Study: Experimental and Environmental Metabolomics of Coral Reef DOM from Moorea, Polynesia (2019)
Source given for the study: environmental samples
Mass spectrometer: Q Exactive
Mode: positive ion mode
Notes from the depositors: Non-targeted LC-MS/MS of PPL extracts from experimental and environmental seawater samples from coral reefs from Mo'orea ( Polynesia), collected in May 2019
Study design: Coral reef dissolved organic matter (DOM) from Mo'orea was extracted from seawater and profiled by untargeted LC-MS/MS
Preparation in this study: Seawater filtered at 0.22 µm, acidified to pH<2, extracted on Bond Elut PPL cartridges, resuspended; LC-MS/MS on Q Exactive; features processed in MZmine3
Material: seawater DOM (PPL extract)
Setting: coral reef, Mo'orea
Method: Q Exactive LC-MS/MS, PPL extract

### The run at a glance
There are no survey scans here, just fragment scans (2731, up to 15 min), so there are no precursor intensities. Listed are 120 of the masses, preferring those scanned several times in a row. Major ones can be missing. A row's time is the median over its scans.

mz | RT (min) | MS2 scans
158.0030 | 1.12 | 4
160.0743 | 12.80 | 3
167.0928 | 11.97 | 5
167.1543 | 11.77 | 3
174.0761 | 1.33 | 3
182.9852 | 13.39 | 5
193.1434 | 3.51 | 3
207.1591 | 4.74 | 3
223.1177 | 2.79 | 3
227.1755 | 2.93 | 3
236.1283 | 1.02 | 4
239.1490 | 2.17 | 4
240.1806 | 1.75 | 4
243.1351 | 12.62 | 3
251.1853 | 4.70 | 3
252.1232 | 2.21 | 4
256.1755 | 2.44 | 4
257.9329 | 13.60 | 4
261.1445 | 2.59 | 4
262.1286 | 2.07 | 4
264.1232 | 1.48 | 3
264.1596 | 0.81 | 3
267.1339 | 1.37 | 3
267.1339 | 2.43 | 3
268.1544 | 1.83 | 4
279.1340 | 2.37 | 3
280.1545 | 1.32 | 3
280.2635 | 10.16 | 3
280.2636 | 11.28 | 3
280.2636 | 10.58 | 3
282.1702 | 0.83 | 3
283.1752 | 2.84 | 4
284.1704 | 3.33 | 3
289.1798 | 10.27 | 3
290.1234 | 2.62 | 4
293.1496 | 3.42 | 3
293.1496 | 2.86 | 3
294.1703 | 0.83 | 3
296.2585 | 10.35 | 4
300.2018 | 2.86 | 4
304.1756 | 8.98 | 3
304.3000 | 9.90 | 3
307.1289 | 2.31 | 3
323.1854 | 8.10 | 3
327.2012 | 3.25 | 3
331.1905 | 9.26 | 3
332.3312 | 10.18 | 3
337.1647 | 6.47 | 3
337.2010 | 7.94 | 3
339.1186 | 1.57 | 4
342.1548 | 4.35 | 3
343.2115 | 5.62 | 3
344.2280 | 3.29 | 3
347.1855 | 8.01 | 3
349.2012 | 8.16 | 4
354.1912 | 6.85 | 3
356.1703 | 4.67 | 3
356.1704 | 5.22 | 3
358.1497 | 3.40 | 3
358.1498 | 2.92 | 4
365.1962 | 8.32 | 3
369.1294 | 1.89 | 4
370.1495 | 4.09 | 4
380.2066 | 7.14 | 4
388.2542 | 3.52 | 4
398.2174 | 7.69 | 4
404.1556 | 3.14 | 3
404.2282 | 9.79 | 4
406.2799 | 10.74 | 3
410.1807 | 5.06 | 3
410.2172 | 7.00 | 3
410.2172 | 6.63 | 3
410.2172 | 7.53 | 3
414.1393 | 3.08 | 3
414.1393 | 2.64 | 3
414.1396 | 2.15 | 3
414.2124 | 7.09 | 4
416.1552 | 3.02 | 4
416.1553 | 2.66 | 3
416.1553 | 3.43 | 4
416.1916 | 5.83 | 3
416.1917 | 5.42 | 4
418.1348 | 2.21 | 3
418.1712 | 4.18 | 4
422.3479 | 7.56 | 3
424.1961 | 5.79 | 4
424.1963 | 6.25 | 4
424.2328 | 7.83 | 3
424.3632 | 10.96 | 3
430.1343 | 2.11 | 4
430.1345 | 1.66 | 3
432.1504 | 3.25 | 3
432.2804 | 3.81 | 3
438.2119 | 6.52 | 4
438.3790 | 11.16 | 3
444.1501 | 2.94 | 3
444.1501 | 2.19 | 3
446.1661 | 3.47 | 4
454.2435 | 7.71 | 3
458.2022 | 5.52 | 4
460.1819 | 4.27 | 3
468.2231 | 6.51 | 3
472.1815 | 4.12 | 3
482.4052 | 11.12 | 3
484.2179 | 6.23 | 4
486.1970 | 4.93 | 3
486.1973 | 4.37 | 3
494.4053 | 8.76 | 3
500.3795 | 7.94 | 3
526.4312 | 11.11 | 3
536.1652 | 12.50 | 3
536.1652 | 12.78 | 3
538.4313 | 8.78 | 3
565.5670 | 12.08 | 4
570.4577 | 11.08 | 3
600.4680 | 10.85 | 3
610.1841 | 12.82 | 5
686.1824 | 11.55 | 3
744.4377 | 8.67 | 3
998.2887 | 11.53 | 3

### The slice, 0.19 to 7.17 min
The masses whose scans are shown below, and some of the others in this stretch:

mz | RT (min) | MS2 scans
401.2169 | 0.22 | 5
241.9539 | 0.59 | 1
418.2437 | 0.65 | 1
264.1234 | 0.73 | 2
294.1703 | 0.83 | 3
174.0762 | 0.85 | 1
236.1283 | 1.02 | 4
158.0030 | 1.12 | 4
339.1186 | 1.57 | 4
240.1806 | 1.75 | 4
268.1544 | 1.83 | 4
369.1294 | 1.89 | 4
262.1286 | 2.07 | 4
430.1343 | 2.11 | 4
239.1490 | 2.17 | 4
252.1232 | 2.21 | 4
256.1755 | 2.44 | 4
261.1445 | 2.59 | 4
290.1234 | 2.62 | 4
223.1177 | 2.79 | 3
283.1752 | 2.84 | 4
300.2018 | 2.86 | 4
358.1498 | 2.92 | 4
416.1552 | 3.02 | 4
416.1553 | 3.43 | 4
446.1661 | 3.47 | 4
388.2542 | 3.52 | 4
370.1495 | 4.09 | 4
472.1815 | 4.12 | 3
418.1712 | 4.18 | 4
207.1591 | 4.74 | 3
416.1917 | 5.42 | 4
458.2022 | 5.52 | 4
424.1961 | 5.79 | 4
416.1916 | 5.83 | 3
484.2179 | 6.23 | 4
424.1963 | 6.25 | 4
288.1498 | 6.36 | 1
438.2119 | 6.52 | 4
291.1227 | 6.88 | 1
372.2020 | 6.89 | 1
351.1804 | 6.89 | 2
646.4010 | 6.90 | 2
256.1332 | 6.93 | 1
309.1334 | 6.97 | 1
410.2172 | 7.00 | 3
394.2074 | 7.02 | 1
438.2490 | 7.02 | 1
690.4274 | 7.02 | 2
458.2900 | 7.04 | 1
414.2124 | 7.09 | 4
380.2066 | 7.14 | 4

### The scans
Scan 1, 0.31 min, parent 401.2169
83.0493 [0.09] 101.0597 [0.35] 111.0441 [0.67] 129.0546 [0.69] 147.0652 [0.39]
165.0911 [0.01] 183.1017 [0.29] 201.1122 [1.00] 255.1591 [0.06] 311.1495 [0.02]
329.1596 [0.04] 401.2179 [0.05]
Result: Ion formula C20H33O8+; adduct and structure open. Confidence 1.00.
Peaks: m/z 401.2179 C20H33O8+ (precursor); m/z 255.1591 C14H23O4+ (loss of C6H10O4); m/z 201.1122 C10H17O4+; m/z 183.1017 C10H15O3+; m/z 147.0652 C6H11O4+; m/z 129.0546 C6H9O3+; m/z 111.0441 C6H7O2+; m/z 101.0597 C5H9O2+; m/z 83.0493 C5H7O+

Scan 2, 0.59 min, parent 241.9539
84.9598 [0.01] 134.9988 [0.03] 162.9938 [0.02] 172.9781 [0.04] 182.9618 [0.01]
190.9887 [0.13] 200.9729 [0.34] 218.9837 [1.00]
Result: Reads as inorganic or metal-containing ion. Confidence 0.80.

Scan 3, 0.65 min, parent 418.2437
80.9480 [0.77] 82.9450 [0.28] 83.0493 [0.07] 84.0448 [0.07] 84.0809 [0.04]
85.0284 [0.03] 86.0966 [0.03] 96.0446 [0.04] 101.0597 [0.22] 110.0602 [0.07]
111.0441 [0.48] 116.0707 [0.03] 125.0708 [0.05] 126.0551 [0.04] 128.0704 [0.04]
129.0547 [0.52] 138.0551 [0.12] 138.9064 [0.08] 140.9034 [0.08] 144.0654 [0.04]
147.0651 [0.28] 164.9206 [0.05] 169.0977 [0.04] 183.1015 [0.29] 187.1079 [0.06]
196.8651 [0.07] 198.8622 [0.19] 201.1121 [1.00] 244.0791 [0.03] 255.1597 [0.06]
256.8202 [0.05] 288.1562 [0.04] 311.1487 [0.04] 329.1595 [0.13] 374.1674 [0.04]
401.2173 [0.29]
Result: Ion formula C20H36NO8+; adduct and structure open. Confidence 1.00.
Peaks: m/z 401.2173 C20H33O8+ (loss of NH3); m/z 329.1595 C16H25O7+ (loss of C4H11NO); m/z 255.1597 C14H23O4+ (loss of C6H13NO4); m/z 201.1121 C10H17O4+; m/z 183.1015 C10H15O3+; m/z 147.0651 C6H11O4+; m/z 129.0547 C6H9O3+; m/z 111.0441 C6H7O2+; m/z 101.0597 C5H9O2+; m/z 83.0493 C5H7O+

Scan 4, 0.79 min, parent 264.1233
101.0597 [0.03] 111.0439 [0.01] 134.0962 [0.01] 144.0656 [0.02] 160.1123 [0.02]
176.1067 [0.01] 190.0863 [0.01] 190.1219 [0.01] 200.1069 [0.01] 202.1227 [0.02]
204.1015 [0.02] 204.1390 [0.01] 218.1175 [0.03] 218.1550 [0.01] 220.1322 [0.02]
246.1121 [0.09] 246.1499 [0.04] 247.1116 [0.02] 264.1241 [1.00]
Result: Ion formula C14H18NO4+; adduct and structure open. Confidence 1.00.
Peaks: m/z 264.1241 C14H18NO4+ (precursor); m/z 246.1121 C14H16NO3+ (loss of H2O); m/z 218.1175 C13H16NO2+ (loss of CH2O2); m/z 204.1015 C12H14NO2+ (loss of C2H4O2); m/z 202.1227 C13H16NO+ (loss of CH2O3); m/z 200.1069 C13H14NO+ (loss of CH2O2 + H2O); m/z 190.1219 C12H16NO+ (loss of C2H2O3); m/z 190.0863 C11H12NO2+ (loss of C3H6O2); m/z 176.1067 C11H14NO+ (loss of C3H4O3); m/z 160.1123 C11H14N+ (loss of C3H4O4); m/z 144.0656 C6H10NO3+ (loss of C8H8O); m/z 134.0962 C9H12N+ (loss of C5H6O4); m/z 111.0439 C6H7O2+ (loss of C8H11NO2); m/z 101.0597 C5H9O2+ (loss of C9H9NO2)

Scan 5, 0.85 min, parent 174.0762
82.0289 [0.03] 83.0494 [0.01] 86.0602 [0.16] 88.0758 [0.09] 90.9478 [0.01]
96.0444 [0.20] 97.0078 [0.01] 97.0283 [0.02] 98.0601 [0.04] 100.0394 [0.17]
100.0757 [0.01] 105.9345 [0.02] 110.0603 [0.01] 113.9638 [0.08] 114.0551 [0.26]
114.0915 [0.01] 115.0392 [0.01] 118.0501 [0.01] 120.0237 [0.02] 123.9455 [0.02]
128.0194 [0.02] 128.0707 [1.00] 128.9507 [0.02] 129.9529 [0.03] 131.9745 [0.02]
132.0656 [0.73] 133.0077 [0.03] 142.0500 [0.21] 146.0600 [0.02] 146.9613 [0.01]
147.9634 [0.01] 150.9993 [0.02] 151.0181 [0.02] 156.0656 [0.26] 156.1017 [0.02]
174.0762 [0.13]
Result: Likely formula C7H11NO4 ([M+H]+, ion C7H12NO4+). Confidence 0.99. Class: Carboxylic acids and derivatives.
Peaks: m/z 174.0762 C7H12NO4+ (precursor); m/z 156.0656 C7H10NO3+ (loss of H2O); m/z 142.0500 C6H8NO3+ (loss of CH4O); m/z 132.0656 C5H10NO3+ (loss of C2H2O); m/z 128.0707 C6H10NO2+ (loss of CH2O2); m/z 114.0551 C5H8NO2+ (loss of C2H4O2); m/z 100.0394 C4H6NO2+ (loss of C3H6O2); m/z 98.0601 C5H8NO+ (loss of C2H4O3); m/z 96.0444 C5H6NO+ (loss of C2H6O3); m/z 88.0758 C4H10NO+ (loss of C3H2O3); m/z 86.0602 C4H8NO+ (loss of C3H4O3)

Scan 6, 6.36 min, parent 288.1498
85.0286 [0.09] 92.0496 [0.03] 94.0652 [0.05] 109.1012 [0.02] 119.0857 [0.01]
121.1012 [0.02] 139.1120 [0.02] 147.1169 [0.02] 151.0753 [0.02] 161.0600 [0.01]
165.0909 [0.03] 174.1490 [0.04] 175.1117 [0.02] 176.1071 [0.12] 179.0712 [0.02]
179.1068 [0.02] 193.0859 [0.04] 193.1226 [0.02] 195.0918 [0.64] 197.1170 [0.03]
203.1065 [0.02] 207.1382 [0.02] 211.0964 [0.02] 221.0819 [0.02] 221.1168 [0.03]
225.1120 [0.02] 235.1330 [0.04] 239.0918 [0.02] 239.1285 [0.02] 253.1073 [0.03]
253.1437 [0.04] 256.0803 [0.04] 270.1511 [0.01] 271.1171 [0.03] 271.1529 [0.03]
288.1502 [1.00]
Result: [M+H]+ of C19H17N3; best candidate, uncertain: C.I. Basic Red 9, N=C1C=CC(=C(c2ccc(N)cc2)c2ccc(N)cc2)C=C1. Confidence 0.62. Class: Benzene and substituted derivatives.
Ranked candidates for C19H17N3 [M+H]+: C.I. Basic Red 9, N=C1C=CC(=C(c2ccc(N)cc2)c2ccc(N)cc2)C=C1, p=0.62; N=C1C=CC(=C(c2cccc(N)c2)c2cccc(N)c2)C=C1, p=0.04; something else, p=0.34
Peaks: m/z 288.1502 C19H18N3+ (precursor); m/z 195.0918 C13H11N2+ (loss of C6H7N); m/z 94.0652 C6H8N+ (loss of C13H10N2); m/z 92.0496 C6H6N+ (loss of C13H12N2)

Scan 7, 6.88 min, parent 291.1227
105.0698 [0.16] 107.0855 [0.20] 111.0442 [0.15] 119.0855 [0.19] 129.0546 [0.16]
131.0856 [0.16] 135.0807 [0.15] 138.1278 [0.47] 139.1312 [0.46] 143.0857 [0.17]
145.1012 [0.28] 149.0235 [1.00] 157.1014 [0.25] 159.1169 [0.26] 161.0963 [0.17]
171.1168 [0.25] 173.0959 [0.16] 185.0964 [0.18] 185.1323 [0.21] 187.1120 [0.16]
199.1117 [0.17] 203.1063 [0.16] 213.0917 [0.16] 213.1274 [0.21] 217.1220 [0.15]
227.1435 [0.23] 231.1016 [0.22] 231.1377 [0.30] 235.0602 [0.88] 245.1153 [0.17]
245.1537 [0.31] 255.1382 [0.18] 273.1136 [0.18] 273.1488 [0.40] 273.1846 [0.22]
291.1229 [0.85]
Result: Ion formula C16H19O5+; adduct and structure open. Confidence 0.99.
Peaks: m/z 291.1229 C16H19O5+ (precursor); m/z 235.0602 C12H11O5+ (loss of C4H8); m/z 231.1016 C14H15O3+ (loss of C2H4O2); m/z 217.1220 C14H17O2+ (loss of C2H2O3); m/z 213.1274 C15H17O+ (loss of CH2O4); m/z 213.0917 C14H13O2+ (loss of C2H6O3); m/z 203.1063 C13H15O2+ (loss of C3H4O3); m/z 199.1117 C14H15O+ (loss of C2H4O4); m/z 187.1120 C13H15O+ (loss of C3H4O4); m/z 185.1323 C14H17+ (loss of C2H2O5); m/z 185.0964 C13H13O+ (loss of C3H6O4); m/z 173.0959 C12H13O+ (loss of C4H6O4); m/z 171.1168 C13H15+ (loss of C3H4O5); m/z 161.0963 C11H13O+ (loss of C5H6O4); m/z 159.1169 C12H15+ (loss of C4H4O5); m/z 157.1014 C12H13+ (loss of C4H6O5); m/z 149.0235 C8H5O3+ (loss of C8H14O2); m/z 145.1012 C11H13+ (loss of C5H6O5); m/z 143.0857 C11H11+ (loss of C5H8O5); m/z 135.0807 C9H11O+ (loss of C7H8O4); m/z 131.0856 C10H11+ (loss of C6H8O5); m/z 129.0546 C6H9O3+ (loss of C10H10O2); m/z 119.0855 C9H11+ (loss of C7H8O5); m/z 111.0442 C6H7O2+ (loss of C10H12O3); m/z 107.0855 C8H11+ (loss of C8H8O5); m/z 105.0698 C8H9+ (loss of C8H10O5)

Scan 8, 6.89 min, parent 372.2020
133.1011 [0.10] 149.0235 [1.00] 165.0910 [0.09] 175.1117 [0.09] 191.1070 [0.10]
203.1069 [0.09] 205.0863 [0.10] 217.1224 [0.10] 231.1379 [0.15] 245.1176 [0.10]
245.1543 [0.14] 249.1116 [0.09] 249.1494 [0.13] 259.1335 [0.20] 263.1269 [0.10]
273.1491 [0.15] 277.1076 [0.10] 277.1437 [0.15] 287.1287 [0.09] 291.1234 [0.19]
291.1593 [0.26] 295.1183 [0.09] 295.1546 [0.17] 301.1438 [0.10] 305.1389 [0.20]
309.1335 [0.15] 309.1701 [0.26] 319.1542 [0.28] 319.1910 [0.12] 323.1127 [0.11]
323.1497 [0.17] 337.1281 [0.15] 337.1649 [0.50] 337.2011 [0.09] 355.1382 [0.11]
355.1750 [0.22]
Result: Likely formula C18H26O7 ([M+NH4]+, ion C18H30NO7+). Confidence 0.97.
Peaks: m/z 355.1750 C18H27O7+ (loss of NH3); m/z 337.1649 C18H25O6+ (loss of H2O + NH3); m/z 323.1497 C17H23O6+; m/z 319.1542 C18H23O5+ (loss of 2 H2O + NH3); m/z 309.1701 C17H25O5+ (loss of CH5NO2); m/z 309.1335 C16H21O6+; m/z 305.1389 C17H21O5+; m/z 301.1438 C18H21O4+; m/z 295.1546 C16H23O5+ (loss of C2H7NO2); m/z 295.1183 C15H19O6+; m/z 291.1593 C17H23O4+; m/z 291.1234 C16H19O5+; m/z 287.1287 C17H19O4+; m/z 277.1437 C16H21O4+; m/z 277.1076 C15H17O5+; m/z 273.1491 C17H21O3+; m/z 259.1335 C16H19O3+; m/z 249.1494 C15H21O3+ (loss of C3H9NO4); m/z 245.1543 C16H21O2+; m/z 245.1176 C15H17O3+; m/z 231.1379 C15H19O2+; m/z 203.1069 C13H15O2+; m/z 191.1070 C12H15O2+ (loss of C6H15NO5); m/z 175.1117 C12H15O+ (loss of C6H15NO6); m/z 165.0910 C10H13O2+; m/z 149.0235 C8H5O3+; m/z 133.1011 C10H13+

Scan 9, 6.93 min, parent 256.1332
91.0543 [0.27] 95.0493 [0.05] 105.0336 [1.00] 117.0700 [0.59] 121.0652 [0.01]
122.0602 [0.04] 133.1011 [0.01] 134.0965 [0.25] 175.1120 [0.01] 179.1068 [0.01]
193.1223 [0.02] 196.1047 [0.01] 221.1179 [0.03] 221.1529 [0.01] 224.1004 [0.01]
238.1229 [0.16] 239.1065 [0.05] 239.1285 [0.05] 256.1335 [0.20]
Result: [M+H]+ of N-Benzoyl-L-phenylalaninol (C16H17NO2); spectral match. O=C(NC(CO)Cc1ccccc1)c1ccccc1 Isomers are not excluded.
Peaks: m/z 256.1335 C16H18NO2+ (precursor); m/z 239.1065 C16H15O2+ (loss of NH3); m/z 238.1229 C16H16NO+ (loss of H2O); m/z 134.0965 C9H12N+ (loss of C7H6O2); m/z 122.0602 C7H8NO+ from *NC(=O)c1ccccc1; m/z 117.0700 C9H9+ (loss of C7H9NO2); m/z 105.0336 C7H5O+ benzoyl; m/z 95.0493 C6H7O+ (loss of C10H11NO); m/z 91.0543 C7H7+ benzyl/tropylium

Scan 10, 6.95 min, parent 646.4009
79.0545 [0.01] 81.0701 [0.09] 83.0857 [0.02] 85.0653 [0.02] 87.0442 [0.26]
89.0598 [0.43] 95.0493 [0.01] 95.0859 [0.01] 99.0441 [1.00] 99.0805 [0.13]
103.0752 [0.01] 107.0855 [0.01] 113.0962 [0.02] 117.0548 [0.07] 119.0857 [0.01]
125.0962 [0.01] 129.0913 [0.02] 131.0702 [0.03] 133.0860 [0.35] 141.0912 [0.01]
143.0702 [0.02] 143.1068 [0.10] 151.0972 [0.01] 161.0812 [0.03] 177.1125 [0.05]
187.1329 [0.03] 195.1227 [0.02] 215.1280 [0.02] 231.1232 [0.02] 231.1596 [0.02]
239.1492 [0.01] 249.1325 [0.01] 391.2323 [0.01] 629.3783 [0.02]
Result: Likely formula C29H56O14 ([M+NH4]+, ion C29H60NO14+). Confidence 0.99.
Ranked candidates for C29H56O14 [M+NH4]+: C#CCOCCOCCOCCOCCOCCOCCOCCOCCOCCOCCOCCOCCOCCO, p=0.21; something else, p=0.79
Peaks: m/z 177.1125 C8H17O4+; m/z 143.1068 C8H15O2+; m/z 133.0860 C6H13O3+; m/z 117.0548 C5H9O3+; m/z 99.0805 C6H11O+; m/z 99.0441 C5H7O2+; m/z 89.0598 C4H9O2+; m/z 87.0442 C4H7O2+; m/z 81.0701 C6H9+

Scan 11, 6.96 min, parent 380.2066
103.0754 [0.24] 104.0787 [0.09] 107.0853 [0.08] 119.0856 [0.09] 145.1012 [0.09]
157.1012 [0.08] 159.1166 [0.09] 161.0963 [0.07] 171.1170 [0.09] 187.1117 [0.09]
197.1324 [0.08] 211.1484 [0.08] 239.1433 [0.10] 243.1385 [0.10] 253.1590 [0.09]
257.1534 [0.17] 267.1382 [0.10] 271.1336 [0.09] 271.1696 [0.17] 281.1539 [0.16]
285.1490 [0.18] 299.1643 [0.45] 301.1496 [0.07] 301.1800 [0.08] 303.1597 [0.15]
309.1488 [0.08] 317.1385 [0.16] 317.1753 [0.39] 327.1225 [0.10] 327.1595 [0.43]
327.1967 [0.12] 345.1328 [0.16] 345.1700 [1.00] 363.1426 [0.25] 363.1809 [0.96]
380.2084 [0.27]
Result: Likely formula C20H26O6 ([M+NH4]+, ion C20H30NO6+). Confidence 0.98.
Peaks: m/z 380.2084 C20H30NO6+ (precursor); m/z 363.1809 C20H27O6+ (loss of NH3); m/z 345.1700 C20H25O5+ (loss of H2O + NH3); m/z 327.1595 C20H23O4+ (loss of 2 H2O + NH3); m/z 317.1753 C19H25O4+ (loss of CH5NO2); m/z 317.1385 C18H21O5+; m/z 309.1488 C20H21O3+; m/z 303.1597 C18H23O4+ (loss of C2H7NO2); m/z 301.1800 C19H25O3+ (loss of CH5NO3); m/z 299.1643 C19H23O3+; m/z 285.1490 C18H21O3+; m/z 281.1539 C19H21O2+; m/z 271.1696 C18H23O2+ (loss of C2H7NO4); m/z 271.1336 C17H19O3+; m/z 267.1382 C18H19O2+; m/z 257.1534 C17H21O2+ (loss of C3H9NO4); m/z 253.1590 C18H21O+; m/z 243.1385 C16H19O2+ (loss of C4H11NO4); m/z 239.1433 C17H19O+; m/z 211.1484 C16H19+ (loss of C4H11NO6); m/z 197.1324 C15H17+ (loss of C5H13NO6); m/z 187.1117 C13H15O+ (loss of C7H15NO5); m/z 171.1170 C13H15+; m/z 161.0963 C11H13O+; m/z 159.1166 C12H15+; m/z 157.1012 C12H13+; m/z 145.1012 C11H13+; m/z 119.0856 C9H11+; m/z 107.0853 C8H11+; m/z 103.0754 C5H11O2+

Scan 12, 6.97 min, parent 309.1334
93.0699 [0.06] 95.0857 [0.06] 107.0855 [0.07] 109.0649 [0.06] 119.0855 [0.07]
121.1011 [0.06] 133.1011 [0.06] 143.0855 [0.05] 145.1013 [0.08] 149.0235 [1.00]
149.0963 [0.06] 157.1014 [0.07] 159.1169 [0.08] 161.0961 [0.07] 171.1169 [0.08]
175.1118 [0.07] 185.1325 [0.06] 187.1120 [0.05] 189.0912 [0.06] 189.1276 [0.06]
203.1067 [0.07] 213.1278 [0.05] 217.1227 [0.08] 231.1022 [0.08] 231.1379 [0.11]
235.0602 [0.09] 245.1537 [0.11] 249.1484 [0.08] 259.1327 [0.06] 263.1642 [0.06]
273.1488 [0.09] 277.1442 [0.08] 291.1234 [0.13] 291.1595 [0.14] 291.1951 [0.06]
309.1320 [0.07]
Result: Likely formula C16H20O6 ([M+H]+, ion C16H21O6+). Confidence 0.83.
Ranked candidates for C16H20O6 [M+H]+: Mono-(2-ethyl-5-carboxypentyl) phthalate, CCC(CCCC(=O)O)COC(=O)c1ccccc1C(=O)O, p=0.13; CCCCOC(=O)c1ccccc1C(=O)OCCCC(=O)O (in silico), p=0.07; something else, p=0.80
Peaks: m/z 309.1320 C16H21O6+ (precursor); m/z 291.1234 C16H19O5+ (loss of H2O); m/z 235.0602 C12H11O5+ (loss of C4H10O); m/z 231.1379 C15H19O2+ (loss of CH2O4); m/z 231.1022 C14H15O3+ (loss of C2H6O3); m/z 217.1227 C14H17O2+ (loss of C2H4O4); m/z 213.1278 C15H17O+ (loss of CH4O5); m/z 203.1067 C13H15O2+ (loss of C3H6O4); m/z 189.1276 C13H17O+ (loss of C3H4O5); m/z 189.0912 C12H13O2+ (loss of C4H8O4); m/z 187.1120 C13H15O+ (loss of C3H6O5); m/z 185.1325 C14H17+ (loss of C2H4O6); m/z 175.1118 C12H15O+ (loss of C4H6O5); m/z 171.1169 C13H15+ (loss of C3H6O6); m/z 161.0961 C11H13O+ (loss of C5H8O5); m/z 159.1169 C12H15+ (loss of C4H6O6); m/z 157.1014 C12H13+ (loss of C4H8O6); m/z 149.0963 C10H13O+ (loss of C6H8O5); m/z 149.0235 C8H5O3+ (loss of C8H16O3); m/z 145.1013 C11H13+ (loss of C5H8O6); m/z 143.0855 C11H11+ (loss of C5H10O6); m/z 133.1011 C10H13+ (loss of C6H8O6); m/z 121.1011 C9H13+ (loss of C7H8O6); m/z 119.0855 C9H11+ (loss of C7H10O6); m/z 109.0649 C7H9O+; m/z 107.0855 C8H11+; m/z 95.0857 C7H11+; m/z 93.0699 C7H9+

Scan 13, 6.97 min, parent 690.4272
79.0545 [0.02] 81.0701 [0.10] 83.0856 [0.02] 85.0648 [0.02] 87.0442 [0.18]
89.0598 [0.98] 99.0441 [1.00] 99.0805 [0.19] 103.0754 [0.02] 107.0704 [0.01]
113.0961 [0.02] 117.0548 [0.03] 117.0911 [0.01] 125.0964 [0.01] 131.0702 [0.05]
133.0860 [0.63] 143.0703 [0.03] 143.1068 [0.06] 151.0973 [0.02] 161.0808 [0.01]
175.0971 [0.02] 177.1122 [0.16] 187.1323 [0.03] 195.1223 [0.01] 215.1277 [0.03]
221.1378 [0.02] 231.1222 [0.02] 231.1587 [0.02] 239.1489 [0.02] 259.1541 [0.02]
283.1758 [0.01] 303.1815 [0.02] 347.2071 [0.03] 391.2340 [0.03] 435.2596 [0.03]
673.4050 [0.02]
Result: Likely formula C31H60O15 ([M+NH4]+, ion C31H64NO15+). Confidence 0.99.
Ranked candidates for C31H60O15 [M+NH4]+: C#CCOCCOCCOCCOCCOCCOCCOCCOCCOCCOCCOCCOCCOCCOCCO, p=0.19; C=CC(=O)OCCOCCOCCOCCOCCOCCOCCOCCOCCOCCOCCOCCOCCOCC, p=0.06; something else, p=0.75
Peaks: m/z 177.1122 C8H17O4+; m/z 143.1068 C8H15O2+; m/z 133.0860 C6H13O3+; m/z 131.0702 C6H11O3+; m/z 99.0805 C6H11O+; m/z 99.0441 C5H7O2+; m/z 89.0598 C4H9O2+; m/z 87.0442 C4H7O2+; m/z 81.0701 C6H9+

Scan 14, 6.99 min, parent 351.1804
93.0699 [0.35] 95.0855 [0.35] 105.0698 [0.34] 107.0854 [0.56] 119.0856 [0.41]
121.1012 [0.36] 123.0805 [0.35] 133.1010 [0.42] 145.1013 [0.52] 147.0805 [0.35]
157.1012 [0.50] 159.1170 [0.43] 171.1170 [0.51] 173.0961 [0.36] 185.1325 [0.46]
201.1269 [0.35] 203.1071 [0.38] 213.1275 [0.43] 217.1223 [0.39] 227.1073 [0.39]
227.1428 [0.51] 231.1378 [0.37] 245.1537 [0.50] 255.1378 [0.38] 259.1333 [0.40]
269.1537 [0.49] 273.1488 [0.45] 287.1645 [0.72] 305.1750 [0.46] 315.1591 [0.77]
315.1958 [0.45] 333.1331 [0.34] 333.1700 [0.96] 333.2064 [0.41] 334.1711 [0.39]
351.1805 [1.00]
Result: Ion formula C19H27O6+; adduct and structure open. Confidence 1.00.
Peaks: m/z 351.1805 C19H27O6+ (precursor); m/z 333.1700 C19H25O5+ (loss of H2O); m/z 315.1591 C19H23O4+ (loss of 2 H2O); m/z 305.1750 C18H25O4+ (loss of CH2O2); m/z 287.1645 C18H23O3+ (loss of CH2O2 + H2O); m/z 273.1488 C17H21O3+ (loss of C2H6O3); m/z 269.1537 C18H21O2+; m/z 259.1333 C16H19O3+ (loss of C3H8O3); m/z 255.1378 C17H19O2+; m/z 245.1537 C16H21O2+ (loss of C3H6O4); m/z 231.1378 C15H19O2+ (loss of C4H8O4); m/z 227.1428 C16H19O+ (loss of C3H8O5); m/z 217.1223 C14H17O2+ (loss of C5H10O4); m/z 213.1275 C15H17O+ (loss of C4H10O5); m/z 203.1071 C13H15O2+ (loss of C6H12O4); m/z 201.1269 C14H17O+ (loss of C5H10O5); m/z 185.1325 C14H17+ (loss of C5H10O6); m/z 173.0961 C12H13O+ (loss of C7H14O5); m/z 171.1170 C13H15+ (loss of C6H12O6); m/z 159.1170 C12H15+ (loss of C7H12O6); m/z 157.1012 C12H13+ (loss of C7H14O6); m/z 147.0805 C10H11O+; m/z 145.1013 C11H13+; m/z 133.1010 C10H13+; m/z 123.0805 C8H11O+; m/z 121.1012 C9H13+; m/z 119.0856 C9H11+; m/z 107.0854 C8H11+; m/z 105.0698 C8H9+; m/z 95.0855 C7H11+; m/z 93.0699 C7H9+

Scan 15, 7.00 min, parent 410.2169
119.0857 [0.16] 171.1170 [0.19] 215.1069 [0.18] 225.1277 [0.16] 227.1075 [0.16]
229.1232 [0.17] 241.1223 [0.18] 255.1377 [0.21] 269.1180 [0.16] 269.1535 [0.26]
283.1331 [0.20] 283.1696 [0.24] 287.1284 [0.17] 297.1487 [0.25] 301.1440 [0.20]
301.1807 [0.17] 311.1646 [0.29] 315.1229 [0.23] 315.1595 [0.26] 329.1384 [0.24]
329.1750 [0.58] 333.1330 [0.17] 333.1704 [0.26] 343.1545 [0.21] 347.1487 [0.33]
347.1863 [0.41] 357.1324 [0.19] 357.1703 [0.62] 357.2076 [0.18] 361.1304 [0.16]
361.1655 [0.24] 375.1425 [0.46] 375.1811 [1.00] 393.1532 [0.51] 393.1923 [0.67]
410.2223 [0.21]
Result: Likely formula C21H28O7 ([M+NH4]+, ion C21H32NO7+). Confidence 0.98.
Peaks: m/z 410.2223 C21H32NO7+ (precursor); m/z 375.1811 C21H27O6+ (loss of H2O + NH3); m/z 361.1655 C20H25O6+; m/z 357.1703 C21H25O5+ (loss of 2 H2O + NH3); m/z 347.1863 C20H27O5+ (loss of CH5NO2); m/z 347.1487 C19H23O6+; m/z 343.1545 C20H23O5+; m/z 333.1704 C19H25O5+ (loss of C2H7NO2); m/z 333.1330 C18H21O6+; m/z 329.1750 C20H25O4+; m/z 329.1384 C19H21O5+; m/z 315.1595 C19H23O4+; m/z 315.1229 C18H19O5+; m/z 311.1646 C20H23O3+; m/z 301.1807 C19H25O3+ (loss of C2H7NO4); m/z 301.1440 C18H21O4+; m/z 297.1487 C19H21O3+; m/z 283.1696 C19H23O2+; m/z 283.1331 C18H19O3+; m/z 269.1535 C18H21O2+; m/z 229.1232 C15H17O2+ (loss of C6H15NO5); m/z 225.1277 C16H17O+; m/z 215.1069 C14H15O2+ (loss of C7H17NO5); m/z 171.1170 C13H15+; m/z 119.0857 C9H11+

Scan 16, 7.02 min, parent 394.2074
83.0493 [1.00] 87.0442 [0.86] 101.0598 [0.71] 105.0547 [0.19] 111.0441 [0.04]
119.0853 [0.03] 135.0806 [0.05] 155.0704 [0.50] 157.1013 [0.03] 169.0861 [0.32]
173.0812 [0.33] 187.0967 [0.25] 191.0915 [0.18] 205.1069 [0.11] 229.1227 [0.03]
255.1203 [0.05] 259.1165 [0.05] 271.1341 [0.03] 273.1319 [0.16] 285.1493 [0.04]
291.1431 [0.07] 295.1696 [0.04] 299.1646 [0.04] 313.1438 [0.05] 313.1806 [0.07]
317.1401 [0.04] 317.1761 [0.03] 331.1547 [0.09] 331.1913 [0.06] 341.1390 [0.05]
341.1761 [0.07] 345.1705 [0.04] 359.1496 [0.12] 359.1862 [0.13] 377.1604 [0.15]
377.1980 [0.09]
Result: Likely formula C17H28O9 ([M+NH4]+, ion C17H32NO9+). Confidence 0.99.
Ranked candidates for C17H28O9 [M+NH4]+: CCC(O)CC(=O)OC(C)CC(=O)OC(C)CC(=O)OC(C)CC(=O)O (in silico), p=0.09; COC(=O)CC(C)OC(=O)CC(C)OC(=O)CC(C)OC(=O)CC(C)O (in silico), p=0.03; something else, p=0.88
Peaks: m/z 291.1431 C13H23O7+ (loss of C4H9NO2); m/z 205.1069 C9H17O5+ (loss of C8H15NO4); m/z 191.0915 C8H15O5+; m/z 187.0967 C9H15O4+; m/z 173.0812 C8H13O4+; m/z 169.0861 C9H13O3+; m/z 155.0704 C8H11O3+; m/z 135.0806 C9H11O+; m/z 105.0547 C4H9O3+; m/z 101.0598 C5H9O2+; m/z 87.0442 C4H7O2+; m/z 83.0493 C5H7O+

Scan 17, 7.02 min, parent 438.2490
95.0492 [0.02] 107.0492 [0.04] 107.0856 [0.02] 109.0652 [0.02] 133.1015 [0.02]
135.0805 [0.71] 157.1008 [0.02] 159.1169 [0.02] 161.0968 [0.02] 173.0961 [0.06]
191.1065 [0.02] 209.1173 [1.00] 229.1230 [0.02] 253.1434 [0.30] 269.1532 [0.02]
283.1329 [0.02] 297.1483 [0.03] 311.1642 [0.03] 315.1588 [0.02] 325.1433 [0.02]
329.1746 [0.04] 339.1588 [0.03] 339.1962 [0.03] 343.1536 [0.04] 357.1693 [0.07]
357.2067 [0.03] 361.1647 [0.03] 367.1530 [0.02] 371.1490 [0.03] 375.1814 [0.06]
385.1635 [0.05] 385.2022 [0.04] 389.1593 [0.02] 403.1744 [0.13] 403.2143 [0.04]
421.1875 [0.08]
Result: Likely formula C23H32O7 ([M+NH4]+, ion C23H36NO7+). Confidence 0.99.
Ranked candidates for C23H32O7 [M+NH4]+: CC(C)(c1ccc(OCC(O)CO)cc1)c1ccc(OCC(O)COCCO)cc1 (in silico), p=0.17; something else, p=0.83
Peaks: m/z 385.2022 C23H29O5+ (loss of 2 H2O + NH3); m/z 375.1814 C21H27O6+; m/z 357.1693 C21H25O5+; m/z 253.1434 C14H21O4+ (loss of C9H15NO3); m/z 209.1173 C12H17O3+; m/z 173.0961 C12H13O+; m/z 135.0805 C9H11O+; m/z 107.0492 C7H7O+

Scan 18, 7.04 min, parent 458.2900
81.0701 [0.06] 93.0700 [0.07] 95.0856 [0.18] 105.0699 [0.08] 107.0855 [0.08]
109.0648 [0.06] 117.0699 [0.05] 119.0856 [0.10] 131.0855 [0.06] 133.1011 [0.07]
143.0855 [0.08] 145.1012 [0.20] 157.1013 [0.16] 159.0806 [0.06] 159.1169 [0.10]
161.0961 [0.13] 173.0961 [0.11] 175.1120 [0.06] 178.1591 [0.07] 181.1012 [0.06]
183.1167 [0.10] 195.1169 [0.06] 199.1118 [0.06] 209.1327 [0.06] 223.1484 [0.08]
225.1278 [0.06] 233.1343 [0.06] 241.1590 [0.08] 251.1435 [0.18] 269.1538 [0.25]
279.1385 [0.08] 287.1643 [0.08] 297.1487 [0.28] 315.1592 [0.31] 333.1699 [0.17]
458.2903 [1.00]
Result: Ion formula C27H40NO5+; adduct and structure open. Confidence 0.97.
Peaks: m/z 458.2903 C27H40NO5+ (precursor); m/z 333.1699 C19H25O5+ (loss of C8H15N); m/z 315.1592 C19H23O4+ (loss of C8H17NO); m/z 297.1487 C19H21O3+ (loss of C8H19NO2); m/z 287.1643 C18H23O3+ (loss of C9H17NO2); m/z 269.1538 C18H21O2+ (loss of C9H19NO3); m/z 251.1435 C18H19O+; m/z 241.1590 C17H21O+; m/z 225.1278 C16H17O+; m/z 223.1484 C17H19+; m/z 209.1327 C16H17+; m/z 199.1118 C14H15O+; m/z 195.1169 C15H15+; m/z 183.1167 C14H15+; m/z 181.1012 C14H13+; m/z 178.1591 C12H20N+; m/z 175.1120 C12H15O+; m/z 173.0961 C12H13O+; m/z 161.0961 C11H13O+; m/z 159.1169 C12H15+; m/z 159.0806 C11H11O+; m/z 157.1013 C12H13+; m/z 145.1012 C11H13+; m/z 143.0855 C11H11+; m/z 133.1011 C10H13+; m/z 131.0855 C10H11+; m/z 119.0856 C9H11+; m/z 117.0699 C9H9+; m/z 109.0648 C7H9O+; m/z 107.0855 C8H11+; m/z 105.0699 C8H9+; m/z 95.0856 C7H11+; m/z 93.0700 C7H9+; m/z 81.0701 C6H9+

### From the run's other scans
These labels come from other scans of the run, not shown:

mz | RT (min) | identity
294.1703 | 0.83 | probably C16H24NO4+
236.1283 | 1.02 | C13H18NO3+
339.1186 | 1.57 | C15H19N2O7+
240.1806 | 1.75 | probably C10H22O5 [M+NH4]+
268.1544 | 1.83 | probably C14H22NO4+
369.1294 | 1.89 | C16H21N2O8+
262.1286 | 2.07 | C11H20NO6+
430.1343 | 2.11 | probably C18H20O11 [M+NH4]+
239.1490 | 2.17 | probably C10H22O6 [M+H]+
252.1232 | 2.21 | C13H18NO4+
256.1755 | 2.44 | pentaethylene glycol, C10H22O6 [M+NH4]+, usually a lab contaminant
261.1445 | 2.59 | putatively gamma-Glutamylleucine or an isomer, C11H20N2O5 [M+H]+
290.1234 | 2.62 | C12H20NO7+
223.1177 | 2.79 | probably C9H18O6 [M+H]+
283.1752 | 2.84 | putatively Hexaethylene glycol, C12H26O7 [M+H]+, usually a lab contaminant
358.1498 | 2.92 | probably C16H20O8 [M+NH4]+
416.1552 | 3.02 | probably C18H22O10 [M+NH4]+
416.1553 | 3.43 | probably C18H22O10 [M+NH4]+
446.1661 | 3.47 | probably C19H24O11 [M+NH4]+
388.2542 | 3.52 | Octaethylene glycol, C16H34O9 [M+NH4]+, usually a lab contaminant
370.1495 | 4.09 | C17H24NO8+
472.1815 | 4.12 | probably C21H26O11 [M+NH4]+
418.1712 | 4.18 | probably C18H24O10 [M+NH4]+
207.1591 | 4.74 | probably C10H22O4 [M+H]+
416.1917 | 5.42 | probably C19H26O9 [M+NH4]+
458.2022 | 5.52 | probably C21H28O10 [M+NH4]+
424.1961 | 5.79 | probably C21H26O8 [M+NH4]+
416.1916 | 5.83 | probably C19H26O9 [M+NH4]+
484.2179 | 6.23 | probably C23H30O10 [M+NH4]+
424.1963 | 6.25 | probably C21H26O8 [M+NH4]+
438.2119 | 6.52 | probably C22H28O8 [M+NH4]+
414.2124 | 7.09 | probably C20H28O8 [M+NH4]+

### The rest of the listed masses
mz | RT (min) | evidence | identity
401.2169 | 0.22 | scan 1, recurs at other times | C20H33O8+ (perhaps background, or a peak's tail)
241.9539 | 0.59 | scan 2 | probably an inorganic or metal-containing ion
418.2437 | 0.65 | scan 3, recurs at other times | C20H36NO8+ (perhaps background, or a peak's tail)
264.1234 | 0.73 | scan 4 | C14H18NO4+
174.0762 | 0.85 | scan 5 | probably C7H11NO4 [M+H]+
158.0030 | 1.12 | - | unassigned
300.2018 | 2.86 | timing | probably [M+NH4]+ of the molecule that gives 283.1752 (putatively Hexaethylene glycol), usually a lab contaminant
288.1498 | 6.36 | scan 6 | tentatively C.I. Basic Red 9, C19H17N3 [M+H]+, usually a lab contaminant
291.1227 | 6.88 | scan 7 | C16H19O5+
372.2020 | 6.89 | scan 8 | probably C18H26O7 [M+NH4]+
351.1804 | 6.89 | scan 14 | C19H27O6+
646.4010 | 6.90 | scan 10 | probably C29H56O14 [M+NH4]+, in a PEG-type series, so probably a contaminant
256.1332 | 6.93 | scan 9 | putatively N-Benzoyl-L-phenylalaninol, C16H17NO2 [M+H]+
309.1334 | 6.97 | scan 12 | probably C16H20O6 [M+H]+
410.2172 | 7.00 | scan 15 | probably C21H28O7 [M+NH4]+
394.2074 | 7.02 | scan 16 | probably C17H28O9 [M+NH4]+
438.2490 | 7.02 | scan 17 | probably C23H32O7 [M+NH4]+
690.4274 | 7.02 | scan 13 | probably C31H60O15 [M+NH4]+, in a PEG-type series, so probably a contaminant
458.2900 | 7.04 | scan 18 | C27H40NO5+
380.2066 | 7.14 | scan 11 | probably C20H26O6 [M+NH4]+

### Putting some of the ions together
- At 2.84 min, 2 masses probably come from one molecule, putatively Hexaethylene glycol (C12H26O7), usually a lab contaminant: 283.1752 [M+H]+ and 300.2018 [M+NH4]+.